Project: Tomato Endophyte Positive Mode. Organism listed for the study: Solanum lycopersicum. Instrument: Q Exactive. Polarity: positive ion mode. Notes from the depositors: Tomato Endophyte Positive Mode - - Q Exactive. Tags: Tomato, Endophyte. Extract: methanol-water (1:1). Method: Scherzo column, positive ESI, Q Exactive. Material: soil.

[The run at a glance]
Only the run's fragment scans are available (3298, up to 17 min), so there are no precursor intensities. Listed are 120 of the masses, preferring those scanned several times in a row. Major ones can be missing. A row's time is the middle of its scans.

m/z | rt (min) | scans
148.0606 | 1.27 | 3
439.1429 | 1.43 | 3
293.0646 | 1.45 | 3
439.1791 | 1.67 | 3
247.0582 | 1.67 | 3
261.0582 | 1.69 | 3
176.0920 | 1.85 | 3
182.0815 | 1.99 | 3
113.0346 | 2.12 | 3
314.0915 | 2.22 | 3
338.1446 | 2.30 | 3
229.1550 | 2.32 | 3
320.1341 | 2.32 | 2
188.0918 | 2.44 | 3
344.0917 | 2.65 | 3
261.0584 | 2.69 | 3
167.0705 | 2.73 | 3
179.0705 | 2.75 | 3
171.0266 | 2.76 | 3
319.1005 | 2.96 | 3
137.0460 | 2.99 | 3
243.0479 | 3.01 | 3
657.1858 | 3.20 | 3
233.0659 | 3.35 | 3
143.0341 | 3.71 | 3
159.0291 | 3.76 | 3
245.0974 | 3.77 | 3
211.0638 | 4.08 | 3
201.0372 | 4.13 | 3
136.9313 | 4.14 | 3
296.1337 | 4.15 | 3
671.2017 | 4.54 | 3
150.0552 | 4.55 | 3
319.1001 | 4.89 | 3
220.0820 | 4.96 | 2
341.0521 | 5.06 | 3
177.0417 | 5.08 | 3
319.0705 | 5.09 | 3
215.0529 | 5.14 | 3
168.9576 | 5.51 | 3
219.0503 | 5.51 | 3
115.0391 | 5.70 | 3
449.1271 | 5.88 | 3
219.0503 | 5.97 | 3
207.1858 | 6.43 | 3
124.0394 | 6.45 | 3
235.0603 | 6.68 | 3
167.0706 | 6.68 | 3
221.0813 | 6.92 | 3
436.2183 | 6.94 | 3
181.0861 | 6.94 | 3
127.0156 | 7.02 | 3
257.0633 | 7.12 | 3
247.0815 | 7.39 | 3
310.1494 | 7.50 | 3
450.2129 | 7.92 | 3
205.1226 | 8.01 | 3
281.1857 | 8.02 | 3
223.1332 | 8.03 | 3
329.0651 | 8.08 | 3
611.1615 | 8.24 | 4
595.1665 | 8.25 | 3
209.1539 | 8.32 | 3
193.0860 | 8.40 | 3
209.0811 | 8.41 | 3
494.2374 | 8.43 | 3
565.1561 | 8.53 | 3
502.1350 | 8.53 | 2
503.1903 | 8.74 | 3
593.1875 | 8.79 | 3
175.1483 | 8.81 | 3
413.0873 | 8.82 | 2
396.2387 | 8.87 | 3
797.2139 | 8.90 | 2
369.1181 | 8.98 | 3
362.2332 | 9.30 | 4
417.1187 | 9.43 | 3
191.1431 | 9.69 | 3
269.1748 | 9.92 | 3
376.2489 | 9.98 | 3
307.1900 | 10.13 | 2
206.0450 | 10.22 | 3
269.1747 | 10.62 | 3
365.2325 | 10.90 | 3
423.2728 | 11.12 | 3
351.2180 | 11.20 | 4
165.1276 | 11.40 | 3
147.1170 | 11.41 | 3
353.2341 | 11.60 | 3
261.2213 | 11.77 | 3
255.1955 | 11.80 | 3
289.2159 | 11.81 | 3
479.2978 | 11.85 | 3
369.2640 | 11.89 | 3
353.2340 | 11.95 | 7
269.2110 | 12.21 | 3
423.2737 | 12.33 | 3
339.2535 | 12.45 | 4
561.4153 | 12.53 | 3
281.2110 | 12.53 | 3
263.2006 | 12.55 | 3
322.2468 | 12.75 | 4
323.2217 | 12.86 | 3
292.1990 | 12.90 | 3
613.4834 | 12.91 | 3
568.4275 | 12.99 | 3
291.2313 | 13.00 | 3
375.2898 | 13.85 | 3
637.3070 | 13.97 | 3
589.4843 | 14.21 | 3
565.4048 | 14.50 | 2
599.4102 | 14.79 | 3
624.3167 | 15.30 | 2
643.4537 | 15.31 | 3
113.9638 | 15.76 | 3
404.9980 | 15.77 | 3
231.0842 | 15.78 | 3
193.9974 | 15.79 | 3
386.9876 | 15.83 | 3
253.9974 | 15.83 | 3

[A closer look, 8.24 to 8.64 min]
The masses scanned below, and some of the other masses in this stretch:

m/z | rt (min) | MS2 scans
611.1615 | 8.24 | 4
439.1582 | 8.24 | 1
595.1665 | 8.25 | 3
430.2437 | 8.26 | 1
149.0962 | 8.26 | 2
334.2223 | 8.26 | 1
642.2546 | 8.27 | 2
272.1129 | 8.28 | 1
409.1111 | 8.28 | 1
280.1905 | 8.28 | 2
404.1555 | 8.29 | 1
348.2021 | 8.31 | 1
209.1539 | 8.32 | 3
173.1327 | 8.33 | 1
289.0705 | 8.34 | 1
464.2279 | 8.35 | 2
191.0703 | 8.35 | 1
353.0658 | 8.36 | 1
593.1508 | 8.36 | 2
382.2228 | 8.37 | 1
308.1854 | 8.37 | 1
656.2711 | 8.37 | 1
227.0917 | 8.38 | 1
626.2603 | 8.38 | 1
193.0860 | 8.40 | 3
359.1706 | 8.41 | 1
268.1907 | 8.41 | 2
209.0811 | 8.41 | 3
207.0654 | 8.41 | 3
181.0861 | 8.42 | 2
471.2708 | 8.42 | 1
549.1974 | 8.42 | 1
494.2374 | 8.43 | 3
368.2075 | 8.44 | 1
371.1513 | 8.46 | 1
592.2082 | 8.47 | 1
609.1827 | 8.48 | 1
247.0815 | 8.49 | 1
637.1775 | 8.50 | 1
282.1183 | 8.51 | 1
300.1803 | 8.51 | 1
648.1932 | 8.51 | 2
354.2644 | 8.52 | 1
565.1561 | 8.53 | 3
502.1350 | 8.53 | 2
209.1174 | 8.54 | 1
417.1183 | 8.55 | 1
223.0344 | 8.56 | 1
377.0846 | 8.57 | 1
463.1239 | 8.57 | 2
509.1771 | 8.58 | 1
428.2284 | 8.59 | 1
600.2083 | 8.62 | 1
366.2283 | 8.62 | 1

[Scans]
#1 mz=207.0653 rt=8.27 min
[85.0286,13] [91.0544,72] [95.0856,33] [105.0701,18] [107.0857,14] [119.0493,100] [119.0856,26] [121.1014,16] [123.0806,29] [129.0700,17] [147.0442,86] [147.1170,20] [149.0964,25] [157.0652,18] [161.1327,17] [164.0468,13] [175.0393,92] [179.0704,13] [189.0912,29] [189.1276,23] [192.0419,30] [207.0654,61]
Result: Likely Sinapic acid, COc1cc(C=CC(=O)O)cc(OC)c1O (C11H12O5, [M+H-H2O]+). This scan alone may not settle the call. Confidence 0.73.
Structure candidates for C11H12O5 [M+H-H2O]+, most likely first:
  Sinapic acid, COc1cc(C=CC(=O)O)cc(OC)c1O (73%)
  other (27%)
Fragment ions:
  207.0654 precursor
  192.0419 C10H8O4+•
  179.0704 C10H11O3+
  175.0393 C10H7O3+
  164.0468 C9H8O3+•
  147.0442 C9H7O2+ coumaroyl acylium
  129.0700 C10H9+
  123.0806 C8H11O+
  119.0856 C9H11+
  119.0493 C8H7O+
  107.0857 C8H11+
  105.0701 C8H9+
  91.0544 C7H7+ benzyl/tropylium
  85.0286 C4H5O2+

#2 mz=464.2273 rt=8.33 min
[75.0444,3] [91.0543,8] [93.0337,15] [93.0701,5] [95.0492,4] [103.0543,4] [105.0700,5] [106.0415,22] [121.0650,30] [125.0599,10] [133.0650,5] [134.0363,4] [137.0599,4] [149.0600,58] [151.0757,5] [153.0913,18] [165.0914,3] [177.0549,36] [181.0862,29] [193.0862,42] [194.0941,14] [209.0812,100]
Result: Tentatively COc1ccc(C(OC(C)=O)C(C)Oc2c(OC)cc(C=CCO)cc2OC)cc1OC or a related isomer (C24H30O8, [M+NH4]+). Confidence 0.50. Class: Benzene and substituted derivatives.
Structure candidates for C24H30O8 [M+NH4]+, most likely first:
  COc1ccc(C(OC(C)=O)C(C)Oc2c(OC)cc(C=CCO)cc2OC)cc1OC (14%)
  other (86%)
Fragment ions:
  209.0812 C11H13O4+
  194.0941 C11H14O3+•
  193.0862 C11H13O3+
  181.0862 C10H13O3+
  177.0549 C10H9O3+
  153.0913 C9H13O2+
  151.0757 C9H11O2+
  149.0600 C9H9O2+
  133.0650 C9H9O+
  125.0599 C7H9O2+
  121.0650 C8H9O+
  106.0415 C7H6O+•
  105.0700 C8H9+
  93.0701 C7H9+
  93.0337 C6H5O+
  91.0543 C7H7+

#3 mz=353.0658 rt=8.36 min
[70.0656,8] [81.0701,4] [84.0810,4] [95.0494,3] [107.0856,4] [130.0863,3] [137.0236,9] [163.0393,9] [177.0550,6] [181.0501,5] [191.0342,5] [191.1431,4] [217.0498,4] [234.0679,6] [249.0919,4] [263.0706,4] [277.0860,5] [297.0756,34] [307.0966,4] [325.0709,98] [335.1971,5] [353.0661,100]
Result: Best ion formula, uncertain: C19H13O7+. Possibly formed in the source. Confidence 0.68.
Fragment ions:
  353.0661 precursor
  325.0709 C18H13O6+
  297.0756 C17H13O5+
  191.0342 C10H7O4+
  163.0393 C9H7O3+
  137.0236 C7H5O3+

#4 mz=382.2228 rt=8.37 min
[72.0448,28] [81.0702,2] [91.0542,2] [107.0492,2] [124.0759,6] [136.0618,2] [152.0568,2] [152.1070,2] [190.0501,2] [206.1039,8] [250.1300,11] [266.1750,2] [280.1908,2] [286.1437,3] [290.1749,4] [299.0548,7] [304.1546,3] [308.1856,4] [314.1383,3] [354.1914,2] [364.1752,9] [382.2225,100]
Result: Best ion formula, uncertain: C20H32NO6+. Confidence 0.63.
Fragment ions:
  382.2225 precursor
  354.1914 C18H28NO6+
  308.1856 C17H26NO4+
  304.1546 C17H22NO4+
  290.1749 C17H24NO3+
  286.1437 C17H20NO3+
  280.1908 C16H26NO3+
  266.1750 C15H24NO3+
  250.1300 C10H20NO6+
  190.0501 C10H8NO3+
  152.1070 C9H14NO+
  124.0759 C7H10NO+
  107.0492 C7H7O+
  91.0542 C7H7+
  81.0702 C6H9+
  72.0448 C3H6NO+

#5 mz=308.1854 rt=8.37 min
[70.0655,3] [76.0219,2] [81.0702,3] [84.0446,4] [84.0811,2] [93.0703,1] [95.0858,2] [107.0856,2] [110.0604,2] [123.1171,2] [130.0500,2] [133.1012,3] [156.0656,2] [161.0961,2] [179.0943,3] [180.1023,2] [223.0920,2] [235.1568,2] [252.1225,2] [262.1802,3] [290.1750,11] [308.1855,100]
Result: Ion C17H26NO4+, likely [M+H]+ of C17H25NO4; structure open. Confidence 0.72.
Structure candidates for C17H25NO4 [M+H]+, most likely first:
  CC(C)C1C2C(=O)OC1C13OCCN1CC1CCC2(O)C13C (8%)
  CC1OC2C(C)C(=O)OC2C1C1CCCCN2C(=O)CCC12 (5%)
  other (87%)
Fragment ions:
  308.1855 precursor
  290.1750 C17H24NO3+
  262.1802 C16H24NO2+
  252.1225 C13H18NO4+
  235.1568 C14H21NO2+•
  180.1023 C10H14NO2+
  179.0943 C10H13NO2+•
  161.0961 C11H13O+
  156.0656 C7H10NO3+
  133.1012 C10H13+
  130.0500 C5H8NO3+
  123.1171 C9H15+
  110.0604 C6H8NO+
  107.0856 C8H11+
  95.0858 C7H11+
  93.0703 C7H9+
  84.0811 C5H10N+
  84.0446 C4H6NO+
  81.0702 C6H9+
  70.0655 C4H8N+

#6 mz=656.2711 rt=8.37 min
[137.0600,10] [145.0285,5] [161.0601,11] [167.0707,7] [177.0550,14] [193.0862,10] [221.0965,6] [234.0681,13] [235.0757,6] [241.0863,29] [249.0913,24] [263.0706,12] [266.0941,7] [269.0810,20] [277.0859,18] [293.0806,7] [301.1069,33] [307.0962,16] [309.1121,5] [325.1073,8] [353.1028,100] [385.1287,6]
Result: Ion C34H42NO12+, likely [M+NH4]+ of C34H38O12; structure open. Confidence 0.86.
Fragment ions:
  385.1287 C21H21O7+
  353.1028 C20H17O6+
  325.1073 C19H17O5+
  309.1121 C19H17O4+
  307.0962 C19H15O4+
  301.1069 C17H17O5+
  293.0806 C18H13O4+
  277.0859 C18H13O3+
  269.0810 C16H13O4+
  263.0706 C17H11O3+
  249.0913 C17H13O2+
  241.0863 C15H13O3+
  235.0757 C16H11O2+
  234.0681 C16H10O2+•
  221.0965 C16H13O+
  193.0862 C11H13O3+
  177.0550 C10H9O3+
  167.0707 C9H11O3+
  161.0601 C10H9O2+
  145.0285 C9H5O2+
  137.0600 C8H9O2+

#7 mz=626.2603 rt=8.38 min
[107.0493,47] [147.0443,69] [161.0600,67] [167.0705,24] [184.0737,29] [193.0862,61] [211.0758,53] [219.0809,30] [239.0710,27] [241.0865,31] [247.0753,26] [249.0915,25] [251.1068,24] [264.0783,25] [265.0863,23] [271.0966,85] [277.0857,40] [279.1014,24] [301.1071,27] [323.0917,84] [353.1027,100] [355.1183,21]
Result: Formula candidates: C33H40NO11+, score 0.52. Under C33H40NO11+: assigned product ions: 355.1183 C20H19O6+, 353.1027 C20H17O6+, 323.0917 C19H15O5+, 301.1071 C17H17O5+, 279.1014 C18H15O3+, 277.0857 C18H13O3+, 271.0966 C16H15O4+, 265.0863 C17H13O3+, 251.1068 C17H15O2+, 249.0915 C17H13O2+, 247.0753 C17H11O2+, 241.0865 C15H13O3+, 239.0710 C15H11O3+, 219.0809 C16H11O+, 211.0758 C14H11O2+, 193.0862 C11H13O3+, 167.0705 C9H11O3+, 161.0600 C10H9O2+, 147.0443 C9H7O2+, 107.0493 C7H7O+.

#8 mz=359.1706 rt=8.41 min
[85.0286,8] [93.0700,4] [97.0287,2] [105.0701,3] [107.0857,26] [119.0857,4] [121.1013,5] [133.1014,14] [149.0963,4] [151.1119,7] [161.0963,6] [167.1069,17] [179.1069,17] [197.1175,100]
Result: Ion C17H27O8+, likely [M+H]+ of C17H26O8; structure open. Confidence 0.99.
Fragment ions:
  197.1175 C11H17O3+
  179.1069 C11H15O2+
  167.1069 C10H15O2+
  161.0963 C11H13O+
  151.1119 C10H15O+
  149.0963 C10H13O+
  133.1014 C10H13+
  121.1013 C9H13+
  119.0857 C9H11+
  107.0857 C8H11+
  85.0286 C4H5O2+

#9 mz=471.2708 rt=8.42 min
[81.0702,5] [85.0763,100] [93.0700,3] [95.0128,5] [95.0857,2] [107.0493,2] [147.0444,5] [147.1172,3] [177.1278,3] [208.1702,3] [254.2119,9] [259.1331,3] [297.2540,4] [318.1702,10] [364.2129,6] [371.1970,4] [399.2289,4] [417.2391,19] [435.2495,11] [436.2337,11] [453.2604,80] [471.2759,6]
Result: Best ion formula, uncertain: C23H39N2O8+. Confidence 0.63.
Fragment ions:
  471.2759 precursor
  453.2604 C23H37N2O7+
  436.2337 C23H34NO7+
  435.2495 C23H35N2O6+
  417.2391 C23H33N2O5+
  399.2289 C23H31N2O4+
  364.2129 C20H30NO5+
  297.2540 C17H33N2O2+
  254.2119 C15H28NO2+
  147.0444 C9H7O2+
  95.0128 C5H3O2+
  85.0763 C4H9N2+
  81.0702 C6H9+

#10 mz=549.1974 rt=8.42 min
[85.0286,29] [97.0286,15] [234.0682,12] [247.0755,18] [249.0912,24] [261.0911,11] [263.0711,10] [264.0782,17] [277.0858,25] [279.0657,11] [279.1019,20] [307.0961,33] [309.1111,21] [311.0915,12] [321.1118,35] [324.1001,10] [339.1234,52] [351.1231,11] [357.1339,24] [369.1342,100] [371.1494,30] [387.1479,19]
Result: Composition C27H33O12+; not identified further. Confidence 0.98.
Fragment ions:
  371.1494 C21H23O6+
  369.1342 C21H21O6+
  357.1339 C20H21O6+
  351.1231 C21H19O5+
  339.1234 C20H19O5+
  324.1001 C19H16O5+•
  321.1118 C20H17O4+
  311.0915 C18H15O5+
  309.1111 C19H17O4+
  307.0961 C19H15O4+
  279.1019 C18H15O3+
  279.0657 C17H11O4+
  277.0858 C18H13O3+
  264.0782 C17H12O3+•
  263.0711 C17H11O3+
  261.0911 C18H13O2+
  249.0912 C17H13O2+
  247.0755 C17H11O2+
  234.0682 C16H10O2+•
  97.0286 C5H5O2+
  85.0286 C4H5O2+

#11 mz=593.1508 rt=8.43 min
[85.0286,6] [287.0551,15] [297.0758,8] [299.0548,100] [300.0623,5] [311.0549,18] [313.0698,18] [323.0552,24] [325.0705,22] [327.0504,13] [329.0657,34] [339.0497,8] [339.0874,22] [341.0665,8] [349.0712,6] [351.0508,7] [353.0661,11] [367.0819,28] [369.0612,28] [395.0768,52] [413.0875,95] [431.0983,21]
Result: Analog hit: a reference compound | O=c1cc(-c2ccc(O)c(O)c2)oc2c(C3OC(CO)C(O)C(O)C3OC3OC(CO)C(O)C(O)C3O)c(O)cc(O)c12 | [M+H]+ | delta -18.0106 | -H2O. That gives C27H29O15+. The link is tentative.
Fragment ions:
  431.0983 C21H19O10+
  413.0875 C21H17O9+
  395.0768 C21H15O8+
  367.0819 C20H15O7+
  353.0661 C19H13O7+
  349.0712 C20H13O6+
  341.0665 C18H13O7+
  339.0874 C19H15O6+
  339.0497 C18H11O7+
  329.0657 C17H13O7+
  327.0504 C17H11O7+
  325.0705 C18H13O6+
  323.0552 C18H11O6+
  313.0698 C17H13O6+
  311.0549 C17H11O6+
  299.0548 C16H11O6+
  297.0758 C17H13O5+
  287.0551 C15H11O6+
  85.0286 C4H5O2+

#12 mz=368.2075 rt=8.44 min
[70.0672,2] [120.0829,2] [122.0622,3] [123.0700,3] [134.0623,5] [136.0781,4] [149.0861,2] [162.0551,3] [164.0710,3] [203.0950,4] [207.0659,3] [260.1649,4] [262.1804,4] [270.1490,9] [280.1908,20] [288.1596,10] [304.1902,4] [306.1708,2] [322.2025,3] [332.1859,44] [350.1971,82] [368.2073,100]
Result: Ion C19H30NO6+, likely [M+H]+ of C19H29NO6; structure open. Confidence 0.94.
Fragment ions:
  368.2073 precursor
  350.1971 C19H28NO5+
  332.1859 C19H26NO4+
  304.1902 C18H26NO3+
  288.1596 C17H22NO3+
  280.1908 C16H26NO3+
  270.1490 C17H20NO2+
  262.1804 C16H24NO2+
  260.1649 C16H22NO2+

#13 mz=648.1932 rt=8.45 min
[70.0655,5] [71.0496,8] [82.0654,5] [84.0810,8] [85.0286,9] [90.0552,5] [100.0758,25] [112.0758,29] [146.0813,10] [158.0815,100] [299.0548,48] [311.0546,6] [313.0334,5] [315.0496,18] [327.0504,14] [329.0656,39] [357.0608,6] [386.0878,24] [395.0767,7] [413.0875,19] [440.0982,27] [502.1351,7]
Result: Formula candidates: C30H34NO15+, score 0.79. Under C30H34NO15+: fragment formulas: 502.1351 C24H24NO11+, 440.0982 C22H18NO9+, 413.0875 C21H17O9+, 395.0767 C21H15O8+, 386.0878 C19H16NO8+, 357.0608 C18H13O8+, 329.0656 C17H13O7+, 327.0504 C17H11O7+, 315.0496 C16H11O7+, 313.0334 C16H9O7+, 311.0546 C17H11O6+, 299.0548 C16H11O6+, 158.0815 C7H12NO3+, 85.0286 C4H5O2+, 71.0496 C4H7O+.

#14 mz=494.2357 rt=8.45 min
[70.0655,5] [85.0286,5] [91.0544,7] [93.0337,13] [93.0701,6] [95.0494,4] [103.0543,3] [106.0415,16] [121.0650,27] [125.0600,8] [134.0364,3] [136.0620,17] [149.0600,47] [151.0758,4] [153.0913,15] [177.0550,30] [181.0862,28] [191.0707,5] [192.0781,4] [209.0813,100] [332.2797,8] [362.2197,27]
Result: Ion C25H36NO9+, likely [M+NH4]+ of C25H32O9; structure open. Confidence 0.96.
Structure candidates for C25H32O9 [M+NH4]+, most likely first:
  COc1cc(C(OC(C)=O)C(C)Oc2c(OC)cc(C=CCO)cc2OC)cc(OC)c1OC (12%)
  other (88%)
Fragment ions:
  209.0813 C11H13O4+
  191.0707 C11H11O3+
  181.0862 C10H13O3+
  177.0550 C10H9O3+
  153.0913 C9H13O2+
  149.0600 C9H9O2+
  125.0600 C7H9O2+
  121.0650 C8H9O+
  106.0415 C7H6O+•
  93.0701 C7H9+
  93.0337 C6H5O+
  91.0544 C7H7+
  85.0286 C4H5O2+

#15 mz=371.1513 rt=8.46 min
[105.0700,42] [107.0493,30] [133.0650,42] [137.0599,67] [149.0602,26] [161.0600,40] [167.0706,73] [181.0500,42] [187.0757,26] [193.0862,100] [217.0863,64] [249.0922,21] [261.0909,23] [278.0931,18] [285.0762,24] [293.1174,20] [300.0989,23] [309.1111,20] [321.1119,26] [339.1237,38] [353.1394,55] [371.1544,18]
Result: Best ion formula, uncertain: C21H23O6+. Confidence 0.72.
Fragment ions:
  353.1394 C21H21O5+
  339.1237 C20H19O5+
  321.1119 C20H17O4+
  309.1111 C19H17O4+
  300.0989 C17H16O5+•
  293.1174 C19H17O3+
  285.0762 C16H13O5+
  278.0931 C18H14O3+•
  261.0909 C18H13O2+
  249.0922 C17H13O2+
  217.0863 C13H13O3+
  193.0862 C11H13O3+
  187.0757 C12H11O2+
  181.0500 C9H9O4+
  167.0706 C9H11O3+
  161.0600 C10H9O2+
  149.0602 C9H9O2+
  137.0599 C8H9O2+
  133.0650 C9H9O+
  107.0493 C7H7O+
  105.0700 C8H9+

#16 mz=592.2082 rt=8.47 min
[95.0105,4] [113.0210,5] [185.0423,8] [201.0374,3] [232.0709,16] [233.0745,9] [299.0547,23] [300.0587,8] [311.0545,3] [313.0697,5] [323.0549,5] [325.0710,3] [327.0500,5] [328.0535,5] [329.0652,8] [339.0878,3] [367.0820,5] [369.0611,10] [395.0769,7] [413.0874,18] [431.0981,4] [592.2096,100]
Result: Best ion formula, uncertain: C27H36NaO13+. The selected precursor is its M+1 isotope peak. Confidence 0.59.

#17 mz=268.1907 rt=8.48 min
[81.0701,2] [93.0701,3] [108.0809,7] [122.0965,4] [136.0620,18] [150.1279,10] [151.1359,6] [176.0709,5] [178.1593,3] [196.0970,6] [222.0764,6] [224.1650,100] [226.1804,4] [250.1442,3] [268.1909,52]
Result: Composition C15H26NO3+; not identified further. Confidence 0.96.
Fragment ions:
  268.1909 precursor
  226.1804 C13H24NO2+
  224.1650 C13H22NO2+
  196.0970 C10H14NO3+
  150.1279 C10H16N+
  122.0965 C8H12N+
  108.0809 C7H10N+

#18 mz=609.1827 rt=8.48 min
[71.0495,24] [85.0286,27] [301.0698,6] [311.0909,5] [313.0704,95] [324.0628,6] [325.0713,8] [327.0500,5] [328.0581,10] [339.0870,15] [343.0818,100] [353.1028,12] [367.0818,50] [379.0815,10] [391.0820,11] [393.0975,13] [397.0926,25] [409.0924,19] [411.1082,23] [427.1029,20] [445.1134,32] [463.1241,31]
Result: Tentatively COc1cc2oc(-c3ccc(O)c(O)c3)cc(=O)c2c(O)c1C1OC(CO)C(O)C(O)C1OC1OC(C)C(O)C(O)C1O or a related isomer (C28H32O15, [M+H]+). Confidence 0.52. Class: Flavonoids.
Fragment ions:
  463.1241 C22H23O11+
  445.1134 C22H21O10+
  427.1029 C22H19O9+
  411.1082 C22H19O8+
  397.0926 C21H17O8+
  367.0818 C20H15O7+
  353.1028 C20H17O6+
  343.0818 C18H15O7+
  339.0870 C19H15O6+
  328.0581 C17H12O7+•
  327.0500 C17H11O7+
  325.0713 C18H13O6+
  313.0704 C17H13O6+
  311.0909 C18H15O5+
  301.0698 C16H13O6+
  85.0286 C4H5O2+
  71.0495 C4H7O+

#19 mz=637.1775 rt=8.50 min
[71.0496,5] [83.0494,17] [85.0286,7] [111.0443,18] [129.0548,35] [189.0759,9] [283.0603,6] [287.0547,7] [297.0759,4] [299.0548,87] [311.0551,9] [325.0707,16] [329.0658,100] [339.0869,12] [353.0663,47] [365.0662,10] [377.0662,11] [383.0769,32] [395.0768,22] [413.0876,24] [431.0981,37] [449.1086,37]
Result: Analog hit: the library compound | O=c1cc(-c2ccc(O)c(O)c2)oc2c(C3OC(CO)C(O)C(O)C3OC3OC(CO)C(O)C(O)C3O)c(O)cc(O)c12 | [M+H]+ | delta +26.0157 | +C2H2. That gives C29H32O16 ([M+H]+). The link is tentative.
Fragment ions:
  449.1086 C21H21O11+
  431.0981 C21H19O10+
  413.0876 C21H17O9+
  395.0768 C21H15O8+
  383.0769 C20H15O8+
  365.0662 C20H13O7+
  353.0663 C19H13O7+
  339.0869 C19H15O6+
  329.0658 C17H13O7+
  325.0707 C18H13O6+
  311.0551 C17H11O6+
  299.0548 C16H11O6+
  297.0759 C17H13O5+
  287.0547 C15H11O6+
  283.0603 C16H11O5+
  111.0443 C6H7O2+
  85.0286 C4H5O2+

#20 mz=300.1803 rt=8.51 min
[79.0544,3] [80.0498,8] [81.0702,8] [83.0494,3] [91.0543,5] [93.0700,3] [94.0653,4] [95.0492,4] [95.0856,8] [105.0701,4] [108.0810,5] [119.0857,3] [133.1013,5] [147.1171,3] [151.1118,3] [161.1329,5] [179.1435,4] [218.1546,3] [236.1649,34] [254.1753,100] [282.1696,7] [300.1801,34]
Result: Composition C15H26NO5+; not identified further. Confidence 0.99.
Fragment ions:
  300.1801 precursor
  282.1696 C15H24NO4+
  254.1753 C14H24NO3+
  236.1649 C14H22NO2+
  179.1435 C12H19O+
  161.1329 C12H17+
  133.1013 C10H13+
  108.0810 C7H10N+
  105.0701 C8H9+
  95.0856 C7H11+
  95.0492 C6H7O+
  91.0543 C7H7+
  81.0702 C6H9+
  80.0498 C5H6N+

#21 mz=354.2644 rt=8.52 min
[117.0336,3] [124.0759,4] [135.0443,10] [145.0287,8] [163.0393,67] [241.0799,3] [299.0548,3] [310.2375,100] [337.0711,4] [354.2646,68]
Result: Best ion formula, uncertain: C20H36NO4+. Confidence 0.58.
Fragment ions:
  354.2646 precursor
  310.2375 C18H32NO3+
  163.0393 C9H7O3+
  145.0287 C9H5O2+
  135.0443 C8H7O2+

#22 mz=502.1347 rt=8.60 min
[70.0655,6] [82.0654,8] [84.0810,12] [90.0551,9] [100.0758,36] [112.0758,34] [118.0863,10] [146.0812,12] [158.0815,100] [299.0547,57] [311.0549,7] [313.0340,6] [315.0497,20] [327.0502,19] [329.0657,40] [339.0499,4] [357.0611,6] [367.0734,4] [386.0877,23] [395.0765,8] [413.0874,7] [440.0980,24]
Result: Ion C24H24NO11+, likely [M+H]+ of C24H23NO11; structure open. Confidence 0.81.
Fragment ions:
  440.0980 C22H18NO9+
  413.0874 C21H17O9+
  395.0765 C21H15O8+
  386.0877 C19H16NO8+
  357.0611 C18H13O8+
  339.0499 C18H11O7+
  329.0657 C17H13O7+
  327.0502 C17H11O7+
  315.0497 C16H11O7+
  313.0340 C16H9O7+
  311.0549 C17H11O6+
  299.0547 C16H11O6+
  158.0815 C7H12NO3+
  146.0812 C6H12NO3+
  118.0863 C5H12NO2+
  112.0758 C6H10NO+
  100.0758 C5H10NO+
  90.0551 C3H8NO2+
  84.0810 C5H10N+
  82.0654 C5H8N+
  70.0655 C4H8N+

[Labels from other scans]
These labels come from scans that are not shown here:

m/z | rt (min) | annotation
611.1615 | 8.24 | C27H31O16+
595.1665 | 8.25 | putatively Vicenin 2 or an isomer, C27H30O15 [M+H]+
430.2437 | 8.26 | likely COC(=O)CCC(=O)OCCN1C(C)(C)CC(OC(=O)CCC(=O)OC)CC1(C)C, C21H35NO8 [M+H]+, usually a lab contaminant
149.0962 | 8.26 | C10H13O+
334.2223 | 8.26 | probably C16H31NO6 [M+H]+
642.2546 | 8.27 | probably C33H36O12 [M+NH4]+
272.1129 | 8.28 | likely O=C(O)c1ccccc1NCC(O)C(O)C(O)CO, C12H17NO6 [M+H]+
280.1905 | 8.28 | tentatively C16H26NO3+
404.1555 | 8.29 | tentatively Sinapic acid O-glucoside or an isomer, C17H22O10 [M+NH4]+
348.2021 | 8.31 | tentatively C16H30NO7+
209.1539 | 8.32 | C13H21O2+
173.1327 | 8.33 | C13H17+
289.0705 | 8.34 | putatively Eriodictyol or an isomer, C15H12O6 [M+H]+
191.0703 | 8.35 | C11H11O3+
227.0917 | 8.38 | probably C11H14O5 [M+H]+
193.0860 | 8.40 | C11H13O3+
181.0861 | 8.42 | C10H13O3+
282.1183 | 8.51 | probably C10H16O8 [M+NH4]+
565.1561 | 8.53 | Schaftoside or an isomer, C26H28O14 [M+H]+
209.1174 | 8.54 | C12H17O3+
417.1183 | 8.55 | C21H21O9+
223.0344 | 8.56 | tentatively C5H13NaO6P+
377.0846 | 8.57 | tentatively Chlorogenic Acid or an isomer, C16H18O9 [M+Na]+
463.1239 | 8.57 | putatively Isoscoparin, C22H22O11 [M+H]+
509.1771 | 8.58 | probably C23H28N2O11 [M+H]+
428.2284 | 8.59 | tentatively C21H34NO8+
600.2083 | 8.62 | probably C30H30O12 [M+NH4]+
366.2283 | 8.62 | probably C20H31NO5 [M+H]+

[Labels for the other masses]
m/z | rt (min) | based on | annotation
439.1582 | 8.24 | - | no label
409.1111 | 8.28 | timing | probably [M+Na]+ of the molecule that gives 404.1555 (tentatively Sinapic acid O-glucoside or an isomer)
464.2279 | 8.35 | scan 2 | tentatively COc1ccc(C(OC(C)=O)C(C)Oc2c(OC)cc(C=CCO)cc2OC)cc1OC or an isomer, C24H30O8 [M+NH4]+
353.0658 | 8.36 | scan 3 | tentatively C19H13O7+
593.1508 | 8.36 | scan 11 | C27H29O15+
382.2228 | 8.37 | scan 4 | tentatively C20H32NO6+
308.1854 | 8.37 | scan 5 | probably C17H25NO4 [M+H]+
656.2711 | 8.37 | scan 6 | probably C34H38O12 [M+NH4]+
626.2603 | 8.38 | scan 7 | no label
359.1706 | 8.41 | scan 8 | probably C17H26O8 [M+H]+
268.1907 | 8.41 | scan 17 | C15H26NO3+
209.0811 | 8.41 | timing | probably [M+H-H2O]+ of the molecule that gives 227.0917 (C11H14O5)
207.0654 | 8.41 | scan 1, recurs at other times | likely Sinapic acid, C11H12O5 [M+H-H2O]+ (perhaps background, or a peak's tail)
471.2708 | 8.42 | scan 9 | tentatively C23H39N2O8+
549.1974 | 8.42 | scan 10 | C27H33O12+
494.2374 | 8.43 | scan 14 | probably C25H32O9 [M+NH4]+
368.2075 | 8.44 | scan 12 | probably C19H29NO6 [M+H]+
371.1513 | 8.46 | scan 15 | tentatively C21H23O6+
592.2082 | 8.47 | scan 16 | perhaps an isotope peak of C27H36NaO13+
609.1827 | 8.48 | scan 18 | tentatively COc1cc2oc(-c3ccc(O)c(O)c3)cc(=O)c2c(O)c1C1OC(CO)C(O)C(O)C1OC1OC(C)C(O)C(O)C1O or an isomer, C28H32O15 [M+H]+
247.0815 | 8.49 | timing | probably [M+H-H2O]+ of the molecule that gives 282.1183 (C10H16O8)
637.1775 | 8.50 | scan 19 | probably C29H32O16 [M+H]+
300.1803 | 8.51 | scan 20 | C15H26NO5+
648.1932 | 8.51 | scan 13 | no label
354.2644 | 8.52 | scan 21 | tentatively C20H36NO4+
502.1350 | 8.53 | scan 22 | probably C24H23NO11 [M+H]+

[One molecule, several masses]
- At 8.29 min, 2 masses probably come from one molecule, tentatively Sinapic acid O-glucoside or an isomer (C17H22O10): 404.1555 [M+NH4]+ and 409.1111 [M+Na]+.
- At 8.38 min, 2 masses probably come from one molecule, C11H14O5: 227.0917 [M+H]+ and 209.0811 [M+H-H2O]+.
- At 8.51 min, 2 masses probably come from one molecule, C10H16O8: 282.1183 [M+NH4]+ and 247.0815 [M+H-H2O]+.